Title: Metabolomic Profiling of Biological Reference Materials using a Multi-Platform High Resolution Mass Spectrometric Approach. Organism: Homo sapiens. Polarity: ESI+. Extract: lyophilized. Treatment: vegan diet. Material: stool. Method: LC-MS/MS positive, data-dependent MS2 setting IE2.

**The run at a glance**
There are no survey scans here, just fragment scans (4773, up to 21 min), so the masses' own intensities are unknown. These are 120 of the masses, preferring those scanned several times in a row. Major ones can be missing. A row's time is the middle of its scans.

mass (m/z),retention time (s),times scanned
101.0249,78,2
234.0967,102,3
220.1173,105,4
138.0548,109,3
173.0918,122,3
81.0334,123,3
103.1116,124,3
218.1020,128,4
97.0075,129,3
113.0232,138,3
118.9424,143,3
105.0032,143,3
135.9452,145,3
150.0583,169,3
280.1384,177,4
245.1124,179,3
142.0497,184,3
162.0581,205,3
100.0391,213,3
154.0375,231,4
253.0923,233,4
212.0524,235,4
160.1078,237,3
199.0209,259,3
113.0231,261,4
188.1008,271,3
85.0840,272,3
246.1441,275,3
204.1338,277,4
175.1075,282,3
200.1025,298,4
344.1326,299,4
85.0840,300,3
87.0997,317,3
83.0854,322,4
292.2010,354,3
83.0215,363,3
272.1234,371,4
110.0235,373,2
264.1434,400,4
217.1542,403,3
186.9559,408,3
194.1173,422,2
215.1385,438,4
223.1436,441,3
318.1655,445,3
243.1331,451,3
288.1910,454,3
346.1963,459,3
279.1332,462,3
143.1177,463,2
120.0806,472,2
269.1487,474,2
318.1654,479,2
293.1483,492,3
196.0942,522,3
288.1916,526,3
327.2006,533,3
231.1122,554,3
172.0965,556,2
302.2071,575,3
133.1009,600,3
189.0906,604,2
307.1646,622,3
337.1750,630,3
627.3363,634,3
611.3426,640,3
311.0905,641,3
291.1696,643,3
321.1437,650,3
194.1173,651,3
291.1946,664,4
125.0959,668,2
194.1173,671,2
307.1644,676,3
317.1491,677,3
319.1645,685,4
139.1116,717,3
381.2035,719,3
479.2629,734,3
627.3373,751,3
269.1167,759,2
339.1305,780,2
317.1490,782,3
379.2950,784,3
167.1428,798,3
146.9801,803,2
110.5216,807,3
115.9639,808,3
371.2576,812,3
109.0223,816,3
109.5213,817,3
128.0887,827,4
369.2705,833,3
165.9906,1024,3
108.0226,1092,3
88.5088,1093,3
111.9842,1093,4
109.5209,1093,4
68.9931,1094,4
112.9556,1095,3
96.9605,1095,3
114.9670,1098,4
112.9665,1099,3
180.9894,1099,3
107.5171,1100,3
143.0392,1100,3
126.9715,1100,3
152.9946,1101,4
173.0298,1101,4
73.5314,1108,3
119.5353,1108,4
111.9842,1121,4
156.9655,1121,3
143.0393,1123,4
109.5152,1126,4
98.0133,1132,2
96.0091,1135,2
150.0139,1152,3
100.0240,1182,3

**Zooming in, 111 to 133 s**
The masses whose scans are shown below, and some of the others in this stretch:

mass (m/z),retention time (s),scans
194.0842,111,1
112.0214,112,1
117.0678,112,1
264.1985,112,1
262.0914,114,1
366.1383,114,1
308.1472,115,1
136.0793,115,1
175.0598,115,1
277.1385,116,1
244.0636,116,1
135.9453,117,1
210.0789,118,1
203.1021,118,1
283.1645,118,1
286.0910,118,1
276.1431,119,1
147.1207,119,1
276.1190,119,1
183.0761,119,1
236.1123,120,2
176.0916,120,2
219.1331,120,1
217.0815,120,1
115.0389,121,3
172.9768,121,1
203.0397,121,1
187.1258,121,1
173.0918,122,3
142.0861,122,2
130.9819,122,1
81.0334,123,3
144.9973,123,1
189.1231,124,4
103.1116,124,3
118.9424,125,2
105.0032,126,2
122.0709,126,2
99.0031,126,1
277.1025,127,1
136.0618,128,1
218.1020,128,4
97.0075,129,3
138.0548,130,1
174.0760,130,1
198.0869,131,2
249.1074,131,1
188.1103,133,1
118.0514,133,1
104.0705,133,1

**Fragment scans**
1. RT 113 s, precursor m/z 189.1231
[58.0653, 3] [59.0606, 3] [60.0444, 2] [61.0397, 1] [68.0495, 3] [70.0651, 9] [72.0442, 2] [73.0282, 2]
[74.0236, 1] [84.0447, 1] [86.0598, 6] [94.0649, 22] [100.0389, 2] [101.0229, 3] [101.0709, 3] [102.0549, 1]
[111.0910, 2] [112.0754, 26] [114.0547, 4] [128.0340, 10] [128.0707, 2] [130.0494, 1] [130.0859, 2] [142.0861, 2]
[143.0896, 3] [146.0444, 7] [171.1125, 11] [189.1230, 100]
Ion C8H17N2O3+, likely [M+H]+ of C8H16N2O3; structure open.
Assigned peaks: 189.1230 C8H17N2O3+ precursor; 171.1125 C8H15N2O2+; 142.0861 C7H12NO2+; 130.0859 C6H12NO2+; 130.0494 C5H8NO3+; 128.0707 C6H10NO2+; 114.0547 C5H8NO2+; 112.0754 C6H10NO+; 111.0910 C6H11N2+; 102.0549 C4H8NO2+; 101.0709 C4H9N2O+; 101.0229 C4H5O3+; 100.0389 C4H6NO2+; 94.0649 C6H8N+; 86.0598 C4H8NO+; 84.0447 C4H6NO+; 74.0236 C2H4NO2+; 73.0282 C3H5O2+; 72.0442 C3H6NO+; 70.0651 C4H8N+; 68.0495 C4H6N+; 60.0444 C2H6NO+; 59.0606 C2H7N2+; 58.0653 C3H8N+

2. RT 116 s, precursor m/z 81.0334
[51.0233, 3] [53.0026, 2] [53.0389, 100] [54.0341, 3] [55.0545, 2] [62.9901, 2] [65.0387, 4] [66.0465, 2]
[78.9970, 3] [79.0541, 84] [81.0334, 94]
Ion formula C5H5O+; adduct and structure open.
Assigned peaks: 81.0334 C5H5O+ precursor; 53.0389 C4H5+

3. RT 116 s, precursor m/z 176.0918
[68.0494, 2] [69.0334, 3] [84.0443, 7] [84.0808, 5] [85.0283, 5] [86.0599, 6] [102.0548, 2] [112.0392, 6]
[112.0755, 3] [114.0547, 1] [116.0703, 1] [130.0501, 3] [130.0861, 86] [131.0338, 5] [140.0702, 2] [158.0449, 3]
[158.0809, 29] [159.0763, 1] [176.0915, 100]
Ion formula C7H14NO4+; adduct and structure open. Class: Carboxylic acids and derivatives.
Assigned peaks: 176.0915 C7H14NO4+ precursor; 158.0809 C7H12NO3+; 131.0338 C5H7O4+; 130.0861 C6H12NO2+; 112.0392 C5H6NO2+; 86.0599 C4H8NO+; 85.0283 C4H5O2+; 84.0808 C5H10N+; 84.0443 C4H6NO+

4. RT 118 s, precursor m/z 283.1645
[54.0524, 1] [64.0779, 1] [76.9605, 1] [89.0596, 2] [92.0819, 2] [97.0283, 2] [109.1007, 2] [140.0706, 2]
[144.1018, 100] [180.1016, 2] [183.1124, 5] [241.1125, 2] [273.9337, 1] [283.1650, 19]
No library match. Ranked ion formulas (unconfirmed): C14H23N2O4+, score 0.86. The first would be C14H22N2O4 as [M+H]+. If C14H23N2O4+: assigned ions: 183.1124 C9H15N2O2+, 144.1018 C7H14NO2+.

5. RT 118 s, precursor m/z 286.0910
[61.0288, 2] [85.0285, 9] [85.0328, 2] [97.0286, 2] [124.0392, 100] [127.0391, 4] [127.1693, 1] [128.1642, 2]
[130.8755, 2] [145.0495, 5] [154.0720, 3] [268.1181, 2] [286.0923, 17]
Ion formula C12H16NO7+; adduct and structure open.
Ranked candidates for C12H16NO7 [M]+: 0.42 N-Glucosylnicotinate, O=C(O)c1ccc[n+](C2OC(CO)C(O)C(O)C2O)c1; 0.58 not listed
Assigned peaks: 286.0923 C12H16NO7+ precursor; 145.0495 C6H9O4+; 124.0392 C6H6NO2+; 85.0285 C4H5O2+

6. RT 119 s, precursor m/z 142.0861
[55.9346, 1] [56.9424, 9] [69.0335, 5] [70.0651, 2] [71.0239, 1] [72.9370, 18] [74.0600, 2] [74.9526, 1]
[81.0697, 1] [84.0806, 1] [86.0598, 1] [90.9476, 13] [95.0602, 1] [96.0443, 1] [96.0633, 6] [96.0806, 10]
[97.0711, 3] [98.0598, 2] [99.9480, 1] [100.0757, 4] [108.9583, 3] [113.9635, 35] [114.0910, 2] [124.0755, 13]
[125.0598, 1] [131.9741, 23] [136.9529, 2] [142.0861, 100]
Tentative composition C7H12NO2+.

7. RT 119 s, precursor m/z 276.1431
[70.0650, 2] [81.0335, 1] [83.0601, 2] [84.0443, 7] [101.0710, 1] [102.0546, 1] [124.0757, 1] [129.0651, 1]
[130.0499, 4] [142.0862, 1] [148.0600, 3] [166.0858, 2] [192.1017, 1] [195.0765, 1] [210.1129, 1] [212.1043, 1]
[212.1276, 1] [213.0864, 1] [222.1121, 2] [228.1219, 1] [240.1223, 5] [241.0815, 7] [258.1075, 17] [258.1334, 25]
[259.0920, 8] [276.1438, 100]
Tentative composition C12H22NO6+. A better scan would help confirm this.
Assigned peaks: 276.1438 C12H22NO6+ precursor; 258.1334 C12H20NO5+; 240.1223 C12H18NO4+; 228.1219 C11H18NO4+; 222.1121 C12H16NO3+; 166.0858 C9H12NO2+; 148.0600 C5H10NO4+; 130.0499 C5H8NO3+; 84.0443 C4H6NO+; 70.0650 C4H8N+

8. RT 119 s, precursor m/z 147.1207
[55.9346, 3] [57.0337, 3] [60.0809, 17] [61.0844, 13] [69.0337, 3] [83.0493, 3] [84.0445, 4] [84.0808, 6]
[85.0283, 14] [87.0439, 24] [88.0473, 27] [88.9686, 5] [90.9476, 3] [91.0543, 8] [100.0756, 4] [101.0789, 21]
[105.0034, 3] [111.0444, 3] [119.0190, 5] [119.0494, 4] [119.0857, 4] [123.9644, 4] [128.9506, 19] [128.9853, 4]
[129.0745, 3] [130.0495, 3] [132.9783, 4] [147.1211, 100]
Ion formula C7H16NO2+; adduct and structure open. The selected precursor is its M+1 isotope peak.

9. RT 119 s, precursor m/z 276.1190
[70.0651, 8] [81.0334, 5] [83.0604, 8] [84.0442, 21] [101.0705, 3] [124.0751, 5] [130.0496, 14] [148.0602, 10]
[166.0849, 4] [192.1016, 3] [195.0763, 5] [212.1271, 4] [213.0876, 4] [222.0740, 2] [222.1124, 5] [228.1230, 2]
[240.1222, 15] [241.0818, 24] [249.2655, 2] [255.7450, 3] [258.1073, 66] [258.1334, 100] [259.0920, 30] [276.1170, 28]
Tentative composition C10H18N3O6+. A better scan would help confirm this.
Assigned peaks: 276.1170 C10H18N3O6+ precursor; 259.0920 C10H15N2O6+; 258.1073 C10H16N3O5+; 241.0818 C10H13N2O5+; 195.0763 C9H11N2O3+; 148.0602 C5H10NO4+; 130.0496 C5H8NO3+; 124.0751 C7H10NO+; 84.0442 C4H6NO+; 83.0604 C4H7N2+; 81.0334 C5H5O+; 70.0651 C4H8N+

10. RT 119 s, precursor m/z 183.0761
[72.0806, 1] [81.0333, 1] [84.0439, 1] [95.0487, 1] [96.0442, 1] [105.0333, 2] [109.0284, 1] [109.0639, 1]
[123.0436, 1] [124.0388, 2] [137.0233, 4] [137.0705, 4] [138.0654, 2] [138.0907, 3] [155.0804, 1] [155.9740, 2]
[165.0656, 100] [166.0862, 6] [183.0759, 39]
Ion formula C8H11N2O3+; adduct and structure open.
Assigned peaks: 183.0759 C8H11N2O3+ precursor; 165.0656 C8H9N2O2+; 137.0705 C7H9N2O+; 137.0233 C7H5O3+

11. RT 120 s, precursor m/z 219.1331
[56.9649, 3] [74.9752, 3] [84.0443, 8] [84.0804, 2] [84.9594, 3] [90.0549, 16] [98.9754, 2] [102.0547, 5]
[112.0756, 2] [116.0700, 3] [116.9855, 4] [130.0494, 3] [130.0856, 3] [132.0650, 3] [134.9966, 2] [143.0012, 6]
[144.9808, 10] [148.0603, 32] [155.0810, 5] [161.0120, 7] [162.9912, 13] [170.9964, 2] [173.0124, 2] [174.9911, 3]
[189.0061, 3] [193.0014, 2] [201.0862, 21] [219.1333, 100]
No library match. Formula: undetermined. Small ions: 148.0603 C5H10NO4+, 132.0650 C5H10NO3+, 130.0494 C5H8NO3+, 116.0700 C5H10NO2+, 112.0756 C6H10NO+, 102.0547 C4H8NO2+, 90.0549 C3H8NO2+, 84.0804 C5H10N+, 84.0443 C4H6NO+. Possible markers: 84.0443 (glutamate or glutamine fragment).

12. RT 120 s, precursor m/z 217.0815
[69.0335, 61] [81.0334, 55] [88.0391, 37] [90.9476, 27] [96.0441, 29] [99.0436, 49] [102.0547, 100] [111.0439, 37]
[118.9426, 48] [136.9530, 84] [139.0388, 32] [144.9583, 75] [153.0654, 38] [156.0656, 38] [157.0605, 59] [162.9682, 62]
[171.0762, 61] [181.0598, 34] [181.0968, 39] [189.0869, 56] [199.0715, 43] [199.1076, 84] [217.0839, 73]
Ion formula C8H13N2O5+; adduct and structure open. Class: Carboxylic acids and derivatives.
Assigned peaks: 217.0839 C8H13N2O5+ precursor; 199.0715 C8H11N2O4+; 189.0869 C7H13N2O4+; 181.0598 C8H9N2O3+; 171.0762 C7H11N2O3+; 157.0605 C6H9N2O3+; 156.0656 C7H10NO3+; 153.0654 C7H9N2O2+; 139.0388 C7H7O3+; 111.0439 C6H7O2+; 102.0547 C4H8NO2+; 99.0436 C5H7O2+; 96.0441 C5H6NO+; 88.0391 C3H6NO2+; 81.0334 C5H5O+; 69.0335 C4H5O+

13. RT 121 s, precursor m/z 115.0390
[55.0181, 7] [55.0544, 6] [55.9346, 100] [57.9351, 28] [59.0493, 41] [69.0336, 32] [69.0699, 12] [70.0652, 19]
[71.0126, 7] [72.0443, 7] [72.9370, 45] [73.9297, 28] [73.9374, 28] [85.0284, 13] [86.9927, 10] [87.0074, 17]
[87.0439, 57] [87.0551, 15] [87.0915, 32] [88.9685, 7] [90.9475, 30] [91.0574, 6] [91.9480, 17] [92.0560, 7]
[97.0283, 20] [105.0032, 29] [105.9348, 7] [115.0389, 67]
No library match. Formula: undetermined. Losses from the precursor: H2O to 97.0283, CO to 87.0439, C2H4 to 87.0074, CH2O2 to 69.0336. Small ions: 97.0283 C5H5O2+, 87.0439 C4H7O2+, 87.0074 C3H3O3+, 85.0284 C4H5O2+, 71.0126 C3H3O2+, 69.0336 C4H5O+, 59.0493 C3H7O+, 55.0544 C4H7+, 55.0181 C3H3O+.

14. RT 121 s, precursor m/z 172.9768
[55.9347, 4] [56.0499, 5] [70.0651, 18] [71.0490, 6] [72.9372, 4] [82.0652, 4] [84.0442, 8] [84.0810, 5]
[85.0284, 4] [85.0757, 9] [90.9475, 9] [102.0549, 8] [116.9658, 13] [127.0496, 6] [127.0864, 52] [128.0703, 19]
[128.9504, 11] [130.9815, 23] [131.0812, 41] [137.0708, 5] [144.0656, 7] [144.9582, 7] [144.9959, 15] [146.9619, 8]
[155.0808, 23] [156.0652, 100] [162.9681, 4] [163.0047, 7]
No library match. Formula: undetermined.

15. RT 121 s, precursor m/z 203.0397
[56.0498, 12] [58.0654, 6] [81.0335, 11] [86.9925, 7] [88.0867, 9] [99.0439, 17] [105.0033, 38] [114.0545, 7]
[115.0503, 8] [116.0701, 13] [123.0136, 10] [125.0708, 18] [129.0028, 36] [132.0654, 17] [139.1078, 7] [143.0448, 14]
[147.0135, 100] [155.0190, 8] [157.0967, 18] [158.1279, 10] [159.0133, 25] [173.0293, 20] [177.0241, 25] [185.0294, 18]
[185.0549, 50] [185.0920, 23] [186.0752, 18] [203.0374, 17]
Tentative composition C5H7N4O5+. Another ion of the same compound would help confirm this.

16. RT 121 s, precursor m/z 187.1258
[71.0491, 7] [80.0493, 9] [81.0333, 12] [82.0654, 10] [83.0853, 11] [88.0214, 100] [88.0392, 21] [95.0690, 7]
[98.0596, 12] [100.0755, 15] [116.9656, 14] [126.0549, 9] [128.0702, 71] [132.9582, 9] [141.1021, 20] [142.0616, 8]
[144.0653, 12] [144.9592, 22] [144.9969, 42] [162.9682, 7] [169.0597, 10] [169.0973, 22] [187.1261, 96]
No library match. Formula: undetermined. Small ions: 83.0853 C6H11+, 82.0654 C5H8N+.

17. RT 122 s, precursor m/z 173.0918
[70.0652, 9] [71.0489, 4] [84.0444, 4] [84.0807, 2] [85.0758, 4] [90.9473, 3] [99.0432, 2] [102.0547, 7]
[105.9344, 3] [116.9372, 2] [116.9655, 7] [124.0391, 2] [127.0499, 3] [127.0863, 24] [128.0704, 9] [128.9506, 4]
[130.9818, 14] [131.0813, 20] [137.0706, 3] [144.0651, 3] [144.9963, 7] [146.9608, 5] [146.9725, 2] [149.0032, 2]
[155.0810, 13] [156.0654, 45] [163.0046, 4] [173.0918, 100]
Ion formula C7H13N2O3+; adduct and structure open.
Assigned peaks: 173.0918 C7H13N2O3+ precursor; 156.0654 C7H10NO3+; 155.0810 C7H11N2O2+; 144.0651 C6H10NO3+; 137.0706 C7H9N2O+; 131.0813 C5H11N2O2+; 128.0704 C6H10NO2+; 127.0863 C6H11N2O+; 127.0499 C5H7N2O2+; 124.0391 C6H6NO2+; 102.0547 C4H8NO2+; 99.0432 C5H7O2+; 85.0758 C4H9N2+; 84.0807 C5H10N+; 84.0444 C4H6NO+; 71.0489 C4H7O+; 70.0652 C4H8N+

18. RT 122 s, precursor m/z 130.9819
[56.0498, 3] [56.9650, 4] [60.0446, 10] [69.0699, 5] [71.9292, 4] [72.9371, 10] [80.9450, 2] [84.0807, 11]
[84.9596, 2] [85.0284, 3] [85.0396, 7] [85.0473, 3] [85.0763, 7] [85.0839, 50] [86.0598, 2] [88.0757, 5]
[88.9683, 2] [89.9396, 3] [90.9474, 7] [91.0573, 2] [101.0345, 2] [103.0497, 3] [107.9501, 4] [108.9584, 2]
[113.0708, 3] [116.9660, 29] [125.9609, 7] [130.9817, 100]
Reads as inorganic or metal-containing ion.

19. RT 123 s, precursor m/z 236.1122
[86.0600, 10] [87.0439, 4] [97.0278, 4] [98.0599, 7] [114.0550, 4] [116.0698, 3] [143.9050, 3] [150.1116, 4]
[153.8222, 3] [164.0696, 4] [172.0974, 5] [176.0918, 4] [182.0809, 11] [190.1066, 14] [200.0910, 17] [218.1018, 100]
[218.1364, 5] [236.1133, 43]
Ion C9H18NO6+, likely [M+H]+ of C9H17NO6; structure open. Class: Carboxylic acids and derivatives.
Assigned peaks: 236.1133 C9H18NO6+ precursor; 218.1018 C9H16NO5+; 200.0910 C9H14NO4+; 190.1066 C8H16NO4+; 182.0809 C9H12NO3+; 172.0974 C8H14NO3+; 164.0696 C9H10NO2+; 98.0599 C5H8NO+; 97.0278 C5H5O2+; 86.0600 C4H8NO+

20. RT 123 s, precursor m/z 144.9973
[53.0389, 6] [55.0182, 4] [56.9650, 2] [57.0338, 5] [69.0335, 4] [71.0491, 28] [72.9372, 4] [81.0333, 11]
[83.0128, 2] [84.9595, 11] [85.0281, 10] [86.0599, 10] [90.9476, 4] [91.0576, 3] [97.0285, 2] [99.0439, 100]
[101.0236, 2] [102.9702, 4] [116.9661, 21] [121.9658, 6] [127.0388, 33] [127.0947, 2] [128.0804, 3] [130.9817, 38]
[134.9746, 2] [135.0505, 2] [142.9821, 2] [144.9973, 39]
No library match. Formula: undetermined. Losses from the precursor: C2H4 to 116.9661. Small ions: 57.0338 C3H5O+, 53.0389 C4H5+.

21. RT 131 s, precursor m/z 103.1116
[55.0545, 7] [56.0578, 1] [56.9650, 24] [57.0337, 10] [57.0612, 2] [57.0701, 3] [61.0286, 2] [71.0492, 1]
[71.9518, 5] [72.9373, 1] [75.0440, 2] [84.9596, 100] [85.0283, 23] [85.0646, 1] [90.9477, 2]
Ion C6H15O+, likely [M+H]+ of C6H14O; structure open. Some main peaks are unassigned, so the spectrum may be mixed.

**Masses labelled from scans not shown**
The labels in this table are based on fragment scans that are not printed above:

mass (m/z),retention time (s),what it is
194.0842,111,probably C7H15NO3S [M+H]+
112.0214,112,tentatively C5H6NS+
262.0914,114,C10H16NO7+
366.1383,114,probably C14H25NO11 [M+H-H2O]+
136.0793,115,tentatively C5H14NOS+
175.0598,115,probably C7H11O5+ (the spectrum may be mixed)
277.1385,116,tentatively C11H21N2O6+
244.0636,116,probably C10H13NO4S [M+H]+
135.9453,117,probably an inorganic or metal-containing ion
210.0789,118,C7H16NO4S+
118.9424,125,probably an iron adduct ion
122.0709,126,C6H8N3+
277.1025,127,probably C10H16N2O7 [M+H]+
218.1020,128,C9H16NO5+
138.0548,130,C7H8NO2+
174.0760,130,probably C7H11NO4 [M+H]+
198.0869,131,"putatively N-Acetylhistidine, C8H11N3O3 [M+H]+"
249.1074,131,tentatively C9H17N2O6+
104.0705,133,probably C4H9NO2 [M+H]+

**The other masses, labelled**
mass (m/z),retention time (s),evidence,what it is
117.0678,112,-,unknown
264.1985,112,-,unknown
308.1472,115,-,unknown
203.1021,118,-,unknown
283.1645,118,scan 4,unknown
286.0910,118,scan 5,C12H16NO7+
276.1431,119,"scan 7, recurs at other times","tentatively C12H22NO6+ (perhaps background, or a peak's tail)"
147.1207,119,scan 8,perhaps an isotope peak of C7H16NO2+
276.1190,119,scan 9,tentatively C10H18N3O6+
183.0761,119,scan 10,C8H11N2O3+
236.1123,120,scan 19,probably C9H17NO6 [M+H]+
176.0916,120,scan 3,C7H14NO4+
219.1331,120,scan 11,unknown
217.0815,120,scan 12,C8H13N2O5+
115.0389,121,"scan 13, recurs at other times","unknown (perhaps background, or a peak's tail)"
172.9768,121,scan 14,unknown
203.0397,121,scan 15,tentatively C5H7N4O5+
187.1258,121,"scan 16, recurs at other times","unknown (perhaps background, or a peak's tail)"
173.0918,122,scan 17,C7H13N2O3+
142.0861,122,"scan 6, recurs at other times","tentatively C7H12NO2+ (perhaps background, or a peak's tail)"
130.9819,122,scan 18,probably an inorganic or metal-containing ion
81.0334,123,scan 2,C5H5O+
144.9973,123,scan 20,unknown
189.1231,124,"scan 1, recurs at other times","probably C8H16N2O3 [M+H]+ (perhaps background, or a peak's tail)"
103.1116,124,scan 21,probably C6H14O [M+H]+ (the spectrum may be mixed)
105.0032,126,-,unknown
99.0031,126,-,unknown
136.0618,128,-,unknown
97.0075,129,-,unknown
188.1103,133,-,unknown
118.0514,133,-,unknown